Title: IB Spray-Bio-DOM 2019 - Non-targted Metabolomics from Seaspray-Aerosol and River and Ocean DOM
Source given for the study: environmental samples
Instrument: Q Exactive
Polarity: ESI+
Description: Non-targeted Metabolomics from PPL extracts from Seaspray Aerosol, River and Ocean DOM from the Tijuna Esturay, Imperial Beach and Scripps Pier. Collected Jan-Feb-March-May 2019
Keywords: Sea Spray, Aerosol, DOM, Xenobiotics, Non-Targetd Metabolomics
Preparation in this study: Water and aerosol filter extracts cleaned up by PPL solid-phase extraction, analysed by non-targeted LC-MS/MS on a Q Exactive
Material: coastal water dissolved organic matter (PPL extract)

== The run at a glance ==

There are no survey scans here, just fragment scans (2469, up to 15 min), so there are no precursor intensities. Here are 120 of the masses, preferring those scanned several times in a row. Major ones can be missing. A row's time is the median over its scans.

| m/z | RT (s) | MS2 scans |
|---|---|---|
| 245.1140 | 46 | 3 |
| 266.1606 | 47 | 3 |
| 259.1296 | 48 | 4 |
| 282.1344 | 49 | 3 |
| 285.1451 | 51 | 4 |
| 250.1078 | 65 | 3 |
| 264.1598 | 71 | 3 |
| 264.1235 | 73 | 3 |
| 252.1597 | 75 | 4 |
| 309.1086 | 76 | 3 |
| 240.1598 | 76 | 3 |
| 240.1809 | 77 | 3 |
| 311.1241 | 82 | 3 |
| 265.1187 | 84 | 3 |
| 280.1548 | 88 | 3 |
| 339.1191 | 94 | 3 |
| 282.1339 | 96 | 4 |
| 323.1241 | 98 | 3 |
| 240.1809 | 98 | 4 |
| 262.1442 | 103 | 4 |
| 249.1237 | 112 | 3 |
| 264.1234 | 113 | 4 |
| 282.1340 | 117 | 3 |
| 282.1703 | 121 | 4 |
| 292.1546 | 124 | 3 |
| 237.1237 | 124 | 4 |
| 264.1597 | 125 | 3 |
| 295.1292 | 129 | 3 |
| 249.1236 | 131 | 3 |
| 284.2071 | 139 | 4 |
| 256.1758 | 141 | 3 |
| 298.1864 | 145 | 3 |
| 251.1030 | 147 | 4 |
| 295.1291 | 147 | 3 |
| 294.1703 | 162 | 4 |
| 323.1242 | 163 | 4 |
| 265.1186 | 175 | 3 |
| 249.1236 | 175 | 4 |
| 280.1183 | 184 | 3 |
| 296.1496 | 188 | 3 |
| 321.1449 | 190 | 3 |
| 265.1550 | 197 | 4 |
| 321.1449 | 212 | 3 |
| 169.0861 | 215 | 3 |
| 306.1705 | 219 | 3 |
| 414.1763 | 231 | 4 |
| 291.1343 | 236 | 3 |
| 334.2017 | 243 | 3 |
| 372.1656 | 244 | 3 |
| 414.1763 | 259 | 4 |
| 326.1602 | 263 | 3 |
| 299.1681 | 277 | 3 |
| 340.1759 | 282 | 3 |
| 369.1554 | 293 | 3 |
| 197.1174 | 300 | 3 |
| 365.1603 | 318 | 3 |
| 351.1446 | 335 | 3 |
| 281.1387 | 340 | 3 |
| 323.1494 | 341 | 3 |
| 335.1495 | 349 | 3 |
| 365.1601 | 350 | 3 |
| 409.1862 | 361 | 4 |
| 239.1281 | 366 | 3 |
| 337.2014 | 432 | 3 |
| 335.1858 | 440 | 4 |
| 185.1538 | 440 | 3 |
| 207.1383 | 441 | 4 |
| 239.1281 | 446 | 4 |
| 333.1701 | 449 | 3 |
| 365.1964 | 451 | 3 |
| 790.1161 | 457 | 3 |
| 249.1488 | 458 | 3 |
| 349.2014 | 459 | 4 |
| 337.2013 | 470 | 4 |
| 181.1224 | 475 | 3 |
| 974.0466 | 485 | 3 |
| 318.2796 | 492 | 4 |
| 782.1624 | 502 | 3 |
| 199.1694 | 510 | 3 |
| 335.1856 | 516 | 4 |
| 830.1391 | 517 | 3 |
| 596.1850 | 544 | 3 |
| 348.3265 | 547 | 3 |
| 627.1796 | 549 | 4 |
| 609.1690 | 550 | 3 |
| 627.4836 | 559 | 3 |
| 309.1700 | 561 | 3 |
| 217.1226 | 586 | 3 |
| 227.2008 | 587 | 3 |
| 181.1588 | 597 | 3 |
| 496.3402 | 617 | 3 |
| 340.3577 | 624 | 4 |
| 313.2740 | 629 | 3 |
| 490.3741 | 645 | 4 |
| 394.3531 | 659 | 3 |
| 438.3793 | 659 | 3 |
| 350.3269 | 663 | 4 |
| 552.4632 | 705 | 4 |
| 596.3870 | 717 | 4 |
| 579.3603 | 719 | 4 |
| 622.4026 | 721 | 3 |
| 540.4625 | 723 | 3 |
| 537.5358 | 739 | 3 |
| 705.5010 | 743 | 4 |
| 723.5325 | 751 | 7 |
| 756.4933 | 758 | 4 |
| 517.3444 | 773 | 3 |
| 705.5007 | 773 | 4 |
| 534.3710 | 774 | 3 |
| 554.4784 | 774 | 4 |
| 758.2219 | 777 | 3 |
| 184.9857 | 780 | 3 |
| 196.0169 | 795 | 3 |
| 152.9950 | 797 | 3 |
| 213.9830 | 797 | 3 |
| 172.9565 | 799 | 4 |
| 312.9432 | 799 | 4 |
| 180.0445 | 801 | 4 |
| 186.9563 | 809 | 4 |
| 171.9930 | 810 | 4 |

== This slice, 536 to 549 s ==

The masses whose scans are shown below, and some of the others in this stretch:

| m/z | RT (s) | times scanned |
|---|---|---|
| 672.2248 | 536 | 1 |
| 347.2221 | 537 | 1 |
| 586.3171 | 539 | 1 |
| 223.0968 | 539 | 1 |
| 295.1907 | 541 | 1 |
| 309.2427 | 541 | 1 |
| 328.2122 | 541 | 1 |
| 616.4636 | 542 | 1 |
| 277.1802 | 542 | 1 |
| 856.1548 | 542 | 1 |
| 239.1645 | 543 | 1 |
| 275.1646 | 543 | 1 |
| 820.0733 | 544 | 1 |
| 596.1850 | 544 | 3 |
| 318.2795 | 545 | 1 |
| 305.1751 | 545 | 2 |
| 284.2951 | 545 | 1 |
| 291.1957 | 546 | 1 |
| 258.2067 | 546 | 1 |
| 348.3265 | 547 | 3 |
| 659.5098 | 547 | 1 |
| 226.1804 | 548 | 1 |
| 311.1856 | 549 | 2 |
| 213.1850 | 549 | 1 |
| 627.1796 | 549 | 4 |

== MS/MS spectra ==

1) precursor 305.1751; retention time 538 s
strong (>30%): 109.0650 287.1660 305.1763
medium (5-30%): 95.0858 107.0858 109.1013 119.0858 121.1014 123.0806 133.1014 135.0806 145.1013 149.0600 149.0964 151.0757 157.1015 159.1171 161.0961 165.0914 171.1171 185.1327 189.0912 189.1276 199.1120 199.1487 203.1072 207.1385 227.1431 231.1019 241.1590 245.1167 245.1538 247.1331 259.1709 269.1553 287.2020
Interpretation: The ion is C18H25O4+.
Peaks: 305.1763: precursor; 247.1331: C15H19O3+ (loss of C3H6O); 245.1538: C16H21O2+ (loss of C2H4O2); 245.1167: C15H17O3+ (loss of C3H8O); 241.1590: C17H21O+ (loss of CH2O2 + H2O); 231.1019: C14H15O3+ (loss of C4H10O); 227.1431: C16H19O+ (loss of C2H6O3); 207.1385: C13H19O2+ (loss of C5H6O2); 203.1072: C13H15O2+ (loss of C5H10O2); 199.1487: C15H19+ (loss of C3H6O4); 199.1120: C14H15O+ (loss of C4H10O3); 189.1276: C13H17O+ (loss of C5H8O3); 189.0912: C12H13O2+ (loss of C6H12O2); 185.1327: C14H17+ (loss of C4H8O4); 171.1171: C13H15+ (loss of C5H10O4); 165.0914: C10H13O2+ (loss of C8H12O2); 161.0961: C11H13O+ (loss of C7H12O3); 159.1171: C12H15+ (loss of C6H10O4); 157.1015: C12H13+ (loss of C6H12O4); 151.0757: C9H11O2+ (loss of C9H14O2); 149.0964: C10H13O+ (loss of C8H12O3); 149.0600: C9H9O2+ (loss of C9H16O2); 145.1013: C11H13+ (loss of C7H12O4); 135.0806: C9H11O+ (loss of C9H14O3); 133.1014: C10H13+ (loss of C8H12O4); 123.0806: C8H11O+ (loss of C10H14O3); 121.1014: C9H13+ (loss of C9H12O4); 119.0858: C9H11+ (loss of C9H14O4); 109.1013: C8H13+ (loss of C10H12O4); 109.0650: C7H9O+ (loss of C11H16O3); 107.0858: C8H11+ (loss of C10H14O4); 95.0858: C7H11+

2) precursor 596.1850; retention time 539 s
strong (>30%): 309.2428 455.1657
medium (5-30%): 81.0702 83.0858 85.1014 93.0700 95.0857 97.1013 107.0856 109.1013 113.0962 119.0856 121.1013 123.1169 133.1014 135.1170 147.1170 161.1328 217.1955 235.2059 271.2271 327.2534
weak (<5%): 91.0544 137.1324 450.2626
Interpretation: Mass differences fit C2H8NO4P to 455.1657. Small ions: 161.1328 C12H17+, 147.1170 C11H15+, 135.1170 C10H15+, 133.1014 C10H13+, 123.1169 C9H15+, 121.1013 C9H13+, 119.0856 C9H11+, 113.0962 C7H13O+, 109.1013 C8H13+, 107.0856 C8H11+, 97.1013 C7H13+, 95.0857 C7H11+, 93.0700 C7H9+, 85.1014 C6H13+, 83.0858 C6H11+, 81.0702 C6H9+.

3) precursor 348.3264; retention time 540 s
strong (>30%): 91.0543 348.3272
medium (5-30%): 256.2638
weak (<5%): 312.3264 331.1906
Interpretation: The ion is C23H42NO+. Likely class: Benzene and substituted derivatives.
Peaks: 348.3272: precursor; 256.2638: C16H34NO+ (loss of C7H8); 91.0543: C7H7+

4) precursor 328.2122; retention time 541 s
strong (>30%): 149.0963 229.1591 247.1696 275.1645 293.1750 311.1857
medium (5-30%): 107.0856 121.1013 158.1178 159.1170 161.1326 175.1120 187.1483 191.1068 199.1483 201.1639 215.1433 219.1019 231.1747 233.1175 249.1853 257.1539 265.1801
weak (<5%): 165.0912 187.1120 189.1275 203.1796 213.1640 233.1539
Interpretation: The ion is C17H30NO5+.
Peaks: 311.1857: C17H27O5+ (loss of NH3); 293.1750: C17H25O4+ (loss of H2O + NH3); 275.1645: C17H23O3+ (loss of 2 H2O + NH3); 265.1801: C16H25O3+ (loss of CH5NO2); 257.1539: C17H21O2+; 249.1853: C16H25O2+ (loss of CH5NO3); 247.1696: C16H23O2+; 233.1539: C15H21O2+; 233.1175: C14H17O3+; 231.1747: C16H23O+; 229.1591: C16H21O+; 215.1433: C15H19O+; 213.1640: C16H21+; 203.1796: C15H23+ (loss of C2H7NO5); 201.1639: C15H21+; 199.1483: C15H19+; 187.1483: C14H19+; 175.1120: C12H15O+; 165.0912: C10H13O2+ (loss of C7H17NO3); 161.1326: C12H17+ (loss of C5H13NO5); 159.1170: C12H15+; 158.1178: C8H16NO2+ (loss of C9H14O3); 149.0963: C10H13O+ (loss of C7H17NO4); 121.1013: C9H13+; 107.0856: C8H11+

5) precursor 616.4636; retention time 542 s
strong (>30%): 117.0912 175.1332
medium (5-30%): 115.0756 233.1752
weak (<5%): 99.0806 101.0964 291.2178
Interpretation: [M+NH4]+ of C30H62O11: PPG (10), CC(O)COC(C)COC(C)COC(C)COC(C)COC(C)COC(C)COC(C)COC(C)COC(C)CO, or an isomer much like it. Likely class: Organooxygen compounds.
Candidates for C30H62O11 [M+NH4]+, with the chance of each: PPG (10), CC(O)COC(C)COC(C)COC(C)COC(C)COC(C)COC(C)COC(C)COC(C)COC(C)CO 0.47; CC(O)COC(C)COC(C)COC(C)COC(C)COCC(C)OCC(C)OCC(C)OCC(C)OCC(C)O 0.10; something else 0.43
Peaks: 291.2178: C15H31O5+; 233.1752: C12H25O4+; 175.1332: C9H19O3+; 117.0912: C6H13O2+; 115.0756: C6H11O2+; 101.0964: C6H13O+; 99.0806: C6H11O+

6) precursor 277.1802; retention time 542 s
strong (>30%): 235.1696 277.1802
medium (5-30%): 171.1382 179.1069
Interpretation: The ion is C17H25O3+.
Peaks: 277.1802: precursor; 235.1696: C15H23O2+ (loss of C2H2O); 179.1069: C11H15O2+ (loss of C6H10O); 171.1382: C10H19O2+ (loss of C7H6O)

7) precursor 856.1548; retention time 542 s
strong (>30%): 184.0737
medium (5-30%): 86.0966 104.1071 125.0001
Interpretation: Small ions: 104.1071 C5H14NO+, 86.0966 C5H12N+. Possible markers: 104.1071 (choline).

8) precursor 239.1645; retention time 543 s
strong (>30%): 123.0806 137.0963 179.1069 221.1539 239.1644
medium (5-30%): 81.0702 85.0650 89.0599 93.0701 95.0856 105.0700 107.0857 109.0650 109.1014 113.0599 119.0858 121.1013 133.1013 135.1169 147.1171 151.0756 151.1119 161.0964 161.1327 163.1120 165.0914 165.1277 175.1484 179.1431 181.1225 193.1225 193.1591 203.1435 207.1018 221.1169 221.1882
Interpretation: Likely formula C14H22O3 ([M+H]+, ion C14H23O3+).
Peaks: 239.1644: precursor; 221.1539: C14H21O2+ (loss of H2O); 203.1435: C14H19O+ (loss of 2 H2O); 193.1591: C13H21O+ (loss of CH2O2); 193.1225: C12H17O2+ (loss of C2H6O); 181.1225: C11H17O2+ (loss of C3H6O); 179.1431: C12H19O+ (loss of C2H4O2); 179.1069: C11H15O2+ (loss of C3H8O); 175.1484: C13H19+ (loss of CH2O2 + H2O); 165.1277: C11H17O+ (loss of C3H6O2); 165.0914: C10H13O2+ (loss of C4H10O); 163.1120: C11H15O+ (loss of C3H8O2); 161.1327: C12H17+ (loss of C2H6O3); 161.0964: C11H13O+; 151.1119: C10H15O+ (loss of C4H8O2); 151.0756: C9H11O2+ (loss of C5H12O); 147.1171: C11H15+ (loss of C3H8O3); 137.0963: C9H13O+ (loss of C5H10O2); 135.1169: C10H15+ (loss of C4H8O3); 133.1013: C10H13+ (loss of C4H10O3); 123.0806: C8H11O+ (loss of C6H12O2); 121.1013: C9H13+ (loss of C5H10O3); 119.0858: C9H11+ (loss of C5H12O3); 113.0599: C6H9O2+ (loss of C8H14O); 109.1014: C8H13+ (loss of C6H10O3); 109.0650: C7H9O+ (loss of C7H14O2); 107.0857: C8H11+ (loss of C6H12O3); 105.0700: C8H9+ (loss of C6H14O3); 95.0856: C7H11+ (loss of C7H12O3); 93.0701: C7H9+ (loss of C7H14O3); 85.0650: C5H9O+ (loss of C9H14O2); 81.0702: C6H9+ (loss of C8H14O3)

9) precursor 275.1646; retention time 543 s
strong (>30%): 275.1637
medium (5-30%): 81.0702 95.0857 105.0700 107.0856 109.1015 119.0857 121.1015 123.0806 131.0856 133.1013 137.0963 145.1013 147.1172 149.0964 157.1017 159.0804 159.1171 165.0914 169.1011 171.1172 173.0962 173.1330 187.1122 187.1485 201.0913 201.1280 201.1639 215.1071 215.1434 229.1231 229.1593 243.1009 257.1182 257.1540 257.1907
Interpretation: The ion is C17H23O3+.
Peaks: 275.1637: precursor; 257.1540: C17H21O2+ (loss of H2O); 229.1593: C16H21O+ (loss of CH2O2); 229.1231: C15H17O2+ (loss of C2H6O); 215.1434: C15H19O+ (loss of C2H4O2); 215.1071: C14H15O2+ (loss of C3H8O); 201.1639: C15H21+ (loss of C2H2O3); 201.1280: C14H17O+ (loss of C3H6O2); 201.0913: C13H13O2+ (loss of C4H10O); 187.1485: C14H19+ (loss of C3H4O3); 187.1122: C13H15O+ (loss of C4H8O2); 173.1330: C13H17+ (loss of C4H6O3); 173.0962: C12H13O+ (loss of C5H10O2); 171.1172: C13H15+ (loss of C4H8O3); 169.1011: C13H13+ (loss of C4H10O3); 165.0914: C10H13O2+ (loss of C7H10O); 159.1171: C12H15+ (loss of C5H8O3); 159.0804: C11H11O+ (loss of C6H12O2); 157.1017: C12H13+ (loss of C5H10O3); 149.0964: C10H13O+ (loss of C7H10O2); 147.1172: C11H15+ (loss of C6H8O3); 145.1013: C11H13+ (loss of C6H10O3); 137.0963: C9H13O+ (loss of C8H10O2); 133.1013: C10H13+ (loss of C7H10O3); 131.0856: C10H11+ (loss of C7H12O3); 123.0806: C8H11O+ (loss of C9H12O2); 121.1015: C9H13+ (loss of C8H10O3); 119.0857: C9H11+ (loss of C8H12O3); 109.1015: C8H13+ (loss of C9H10O3); 107.0856: C8H11+ (loss of C9H12O3); 105.0700: C8H9+ (loss of C9H14O3); 95.0857: C7H11+ (loss of C10H12O3); 81.0702: C6H9+ (loss of C11H14O3)

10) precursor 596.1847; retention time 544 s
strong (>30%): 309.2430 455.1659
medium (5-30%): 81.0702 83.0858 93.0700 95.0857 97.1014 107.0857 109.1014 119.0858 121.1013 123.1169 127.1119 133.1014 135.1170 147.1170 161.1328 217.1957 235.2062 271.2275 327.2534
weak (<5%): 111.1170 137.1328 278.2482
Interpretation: Mass differences fit C2H8NO4P to 455.1659. Small ions: 161.1328 C12H17+, 147.1170 C11H15+, 135.1170 C10H15+, 133.1014 C10H13+, 127.1119 C8H15O+, 123.1169 C9H15+, 121.1013 C9H13+, 119.0858 C9H11+, 109.1014 C8H13+, 107.0857 C8H11+, 97.1014 C7H13+, 95.0857 C7H11+, 93.0700 C7H9+, 83.0858 C6H11+, 81.0702 C6H9+.

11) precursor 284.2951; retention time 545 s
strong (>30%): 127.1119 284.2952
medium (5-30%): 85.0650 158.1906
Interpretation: The ion is C18H38NO+.
Peaks: 284.2952: precursor; 158.1906: C10H24N+ (loss of C8H14O); 127.1119: C8H15O+ (loss of C10H23N); 85.0650: C5H9O+ (loss of C13H29N)

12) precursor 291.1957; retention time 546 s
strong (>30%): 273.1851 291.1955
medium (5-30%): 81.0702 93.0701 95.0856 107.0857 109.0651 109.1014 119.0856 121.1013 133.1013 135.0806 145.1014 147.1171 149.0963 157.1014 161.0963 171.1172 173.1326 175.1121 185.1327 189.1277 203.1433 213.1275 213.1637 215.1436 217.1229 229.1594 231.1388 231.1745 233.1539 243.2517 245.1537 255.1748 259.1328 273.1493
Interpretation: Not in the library, but it fragments like parthenolide (C=C1C(=O)OC2C1CCC(C)=CCCC1(C)OC21) offset by +42.0470 = +C3H6. That gives C18H26O3 ([M+H]+). The link is tentative.
Peaks: 291.1955: precursor; 273.1851: C18H25O2+ (loss of H2O); 255.1748: C18H23O+ (loss of 2 H2O); 245.1537: C16H21O2+ (loss of C2H6O); 233.1539: C15H21O2+ (loss of C3H6O); 231.1745: C16H23O+ (loss of C2H4O2); 231.1388: C15H19O2+ (loss of C3H8O); 217.1229: C14H17O2+ (loss of C4H10O); 215.1436: C15H19O+ (loss of C3H8O2); 213.1637: C16H21+ (loss of C2H6O3); 213.1275: C15H17O+; 203.1433: C14H19O+ (loss of C4H8O2); 189.1277: C13H17O+ (loss of C5H10O2); 185.1327: C14H17+ (loss of C4H10O3); 175.1121: C12H15O+ (loss of C6H12O2); 173.1326: C13H17+ (loss of C5H10O3); 171.1172: C13H15+ (loss of C5H12O3); 161.0963: C11H13O+ (loss of C7H14O2); 157.1014: C12H13+ (loss of C6H14O3); 147.1171: C11H15+ (loss of C7H12O3); 145.1014: C11H13+ (loss of C7H14O3); 133.1013: C10H13+ (loss of C8H14O3); 121.1013: C9H13+ (loss of C9H14O3); 119.0856: C9H11+ (loss of C9H16O3); 109.1014: C8H13+ (loss of C10H14O3); 109.0651: C7H9O+ (loss of C11H18O2); 107.0857: C8H11+ (loss of C10H16O3); 95.0856: C7H11+ (loss of C11H16O3); 93.0701: C7H9+ (loss of C11H18O3); 81.0702: C6H9+

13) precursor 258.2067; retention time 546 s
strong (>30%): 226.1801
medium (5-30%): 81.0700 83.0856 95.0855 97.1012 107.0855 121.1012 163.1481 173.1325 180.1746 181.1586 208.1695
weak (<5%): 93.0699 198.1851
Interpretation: Likely formula C14H27NO3 ([M+H]+, ion C14H28NO3+). Likely class: Fatty Acyls.
Candidates for C14H27NO3 [M+H]+, with the chance of each: COC(=O)CCCCCCCCCCCC(N)=O (in silico) 0.09; 14-amino-14-oxotetradecanoic acid, NC(=O)CCCCCCCCCCCCC(=O)O (in silico) 0.03; something else 0.88
Peaks: 226.1801: C13H24NO2+ (loss of CH4O); 208.1695: C13H22NO+; 198.1851: C12H24NO+ (loss of C2H4O2); 181.1586: C12H21O+ (loss of C2H7NO2); 180.1746: C12H22N+ (loss of C2H6O3); 173.1325: C13H17+; 163.1481: C12H19+; 121.1012: C9H13+; 107.0855: C8H11+; 97.1012: C7H13+ (loss of C7H15NO3); 95.0855: C7H11+ (loss of C7H17NO3); 93.0699: C7H9+; 83.0856: C6H11+ (loss of C8H17NO3); 81.0700: C6H9+ (loss of C8H19NO3)

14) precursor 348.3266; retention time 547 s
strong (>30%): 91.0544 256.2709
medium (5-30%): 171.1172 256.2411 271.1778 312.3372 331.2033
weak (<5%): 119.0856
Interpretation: Likely formula C23H42NO ([M]+, ion C23H42NO+). Likely class: Benzene and substituted derivatives. This scan alone may not settle the call.
Candidates for C23H42NO [M]+, with the chance of each: CCCCCCCCCCCCC(O)C[N+](C)(C)Cc1ccccc1 (in silico) 0.10; something else 0.90
Peaks: 171.1172: C13H15+; 119.0856: C9H11+; 91.0544: C7H7+

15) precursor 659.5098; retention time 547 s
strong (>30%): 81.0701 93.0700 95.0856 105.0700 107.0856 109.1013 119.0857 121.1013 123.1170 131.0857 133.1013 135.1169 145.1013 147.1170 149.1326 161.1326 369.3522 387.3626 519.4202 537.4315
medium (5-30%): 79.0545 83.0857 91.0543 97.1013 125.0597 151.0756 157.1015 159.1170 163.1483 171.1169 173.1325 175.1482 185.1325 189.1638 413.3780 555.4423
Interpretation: Small ions: 173.1325 C13H17+, 171.1169 C13H15+, 163.1483 C12H19+, 161.1326 C12H17+, 159.1170 C12H15+, 157.1015 C12H13+, 151.0756 C9H11O2+, 149.1326 C11H17+, 147.1170 C11H15+, 145.1013 C11H13+, 135.1169 C10H15+, 133.1013 C10H13+, 131.0857 C10H11+, 125.0597 C7H9O2+, 123.1170 C9H15+, 121.1013 C9H13+, 119.0857 C9H11+, 109.1013 C8H13+, 107.0856 C8H11+, 105.0700 C8H9+, 97.1013 C7H13+, 95.0856 C7H11+, 93.0700 C7H9+, 91.0543 C7H7+, 83.0857 C6H11+, 81.0701 C6H9+, 79.0545 C6H7+. Possible markers: 91.0543 (benzyl or tropylium).

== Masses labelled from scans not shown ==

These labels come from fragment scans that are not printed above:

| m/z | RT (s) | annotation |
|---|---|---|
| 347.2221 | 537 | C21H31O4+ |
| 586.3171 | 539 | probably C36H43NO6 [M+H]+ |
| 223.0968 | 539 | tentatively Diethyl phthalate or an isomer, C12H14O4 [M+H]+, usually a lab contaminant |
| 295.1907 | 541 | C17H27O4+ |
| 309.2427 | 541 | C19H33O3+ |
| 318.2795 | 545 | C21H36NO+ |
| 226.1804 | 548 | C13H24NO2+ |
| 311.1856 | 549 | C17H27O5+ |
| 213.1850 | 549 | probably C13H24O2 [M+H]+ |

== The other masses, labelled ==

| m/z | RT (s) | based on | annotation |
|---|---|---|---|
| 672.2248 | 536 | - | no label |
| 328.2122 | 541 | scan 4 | C17H30NO5+ |
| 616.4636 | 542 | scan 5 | PPG (10) or an isomer, C30H62O11 [M+NH4]+, usually a lab contaminant |
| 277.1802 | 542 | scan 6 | C17H25O3+ |
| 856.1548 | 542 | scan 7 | no label |
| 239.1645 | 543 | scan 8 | probably C14H22O3 [M+H]+ |
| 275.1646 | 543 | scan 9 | C17H23O3+ |
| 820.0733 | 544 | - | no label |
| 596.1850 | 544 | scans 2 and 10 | no label |
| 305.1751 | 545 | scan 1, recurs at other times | C18H25O4+ (perhaps background, or a peak's tail) |
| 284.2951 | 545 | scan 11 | C18H38NO+ |
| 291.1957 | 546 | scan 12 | probably C18H26O3 [M+H]+ |
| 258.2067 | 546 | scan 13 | probably C14H27NO3 [M+H]+ |
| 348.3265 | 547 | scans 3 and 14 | probably C23H42NO [M]+ |
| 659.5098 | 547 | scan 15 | no label |
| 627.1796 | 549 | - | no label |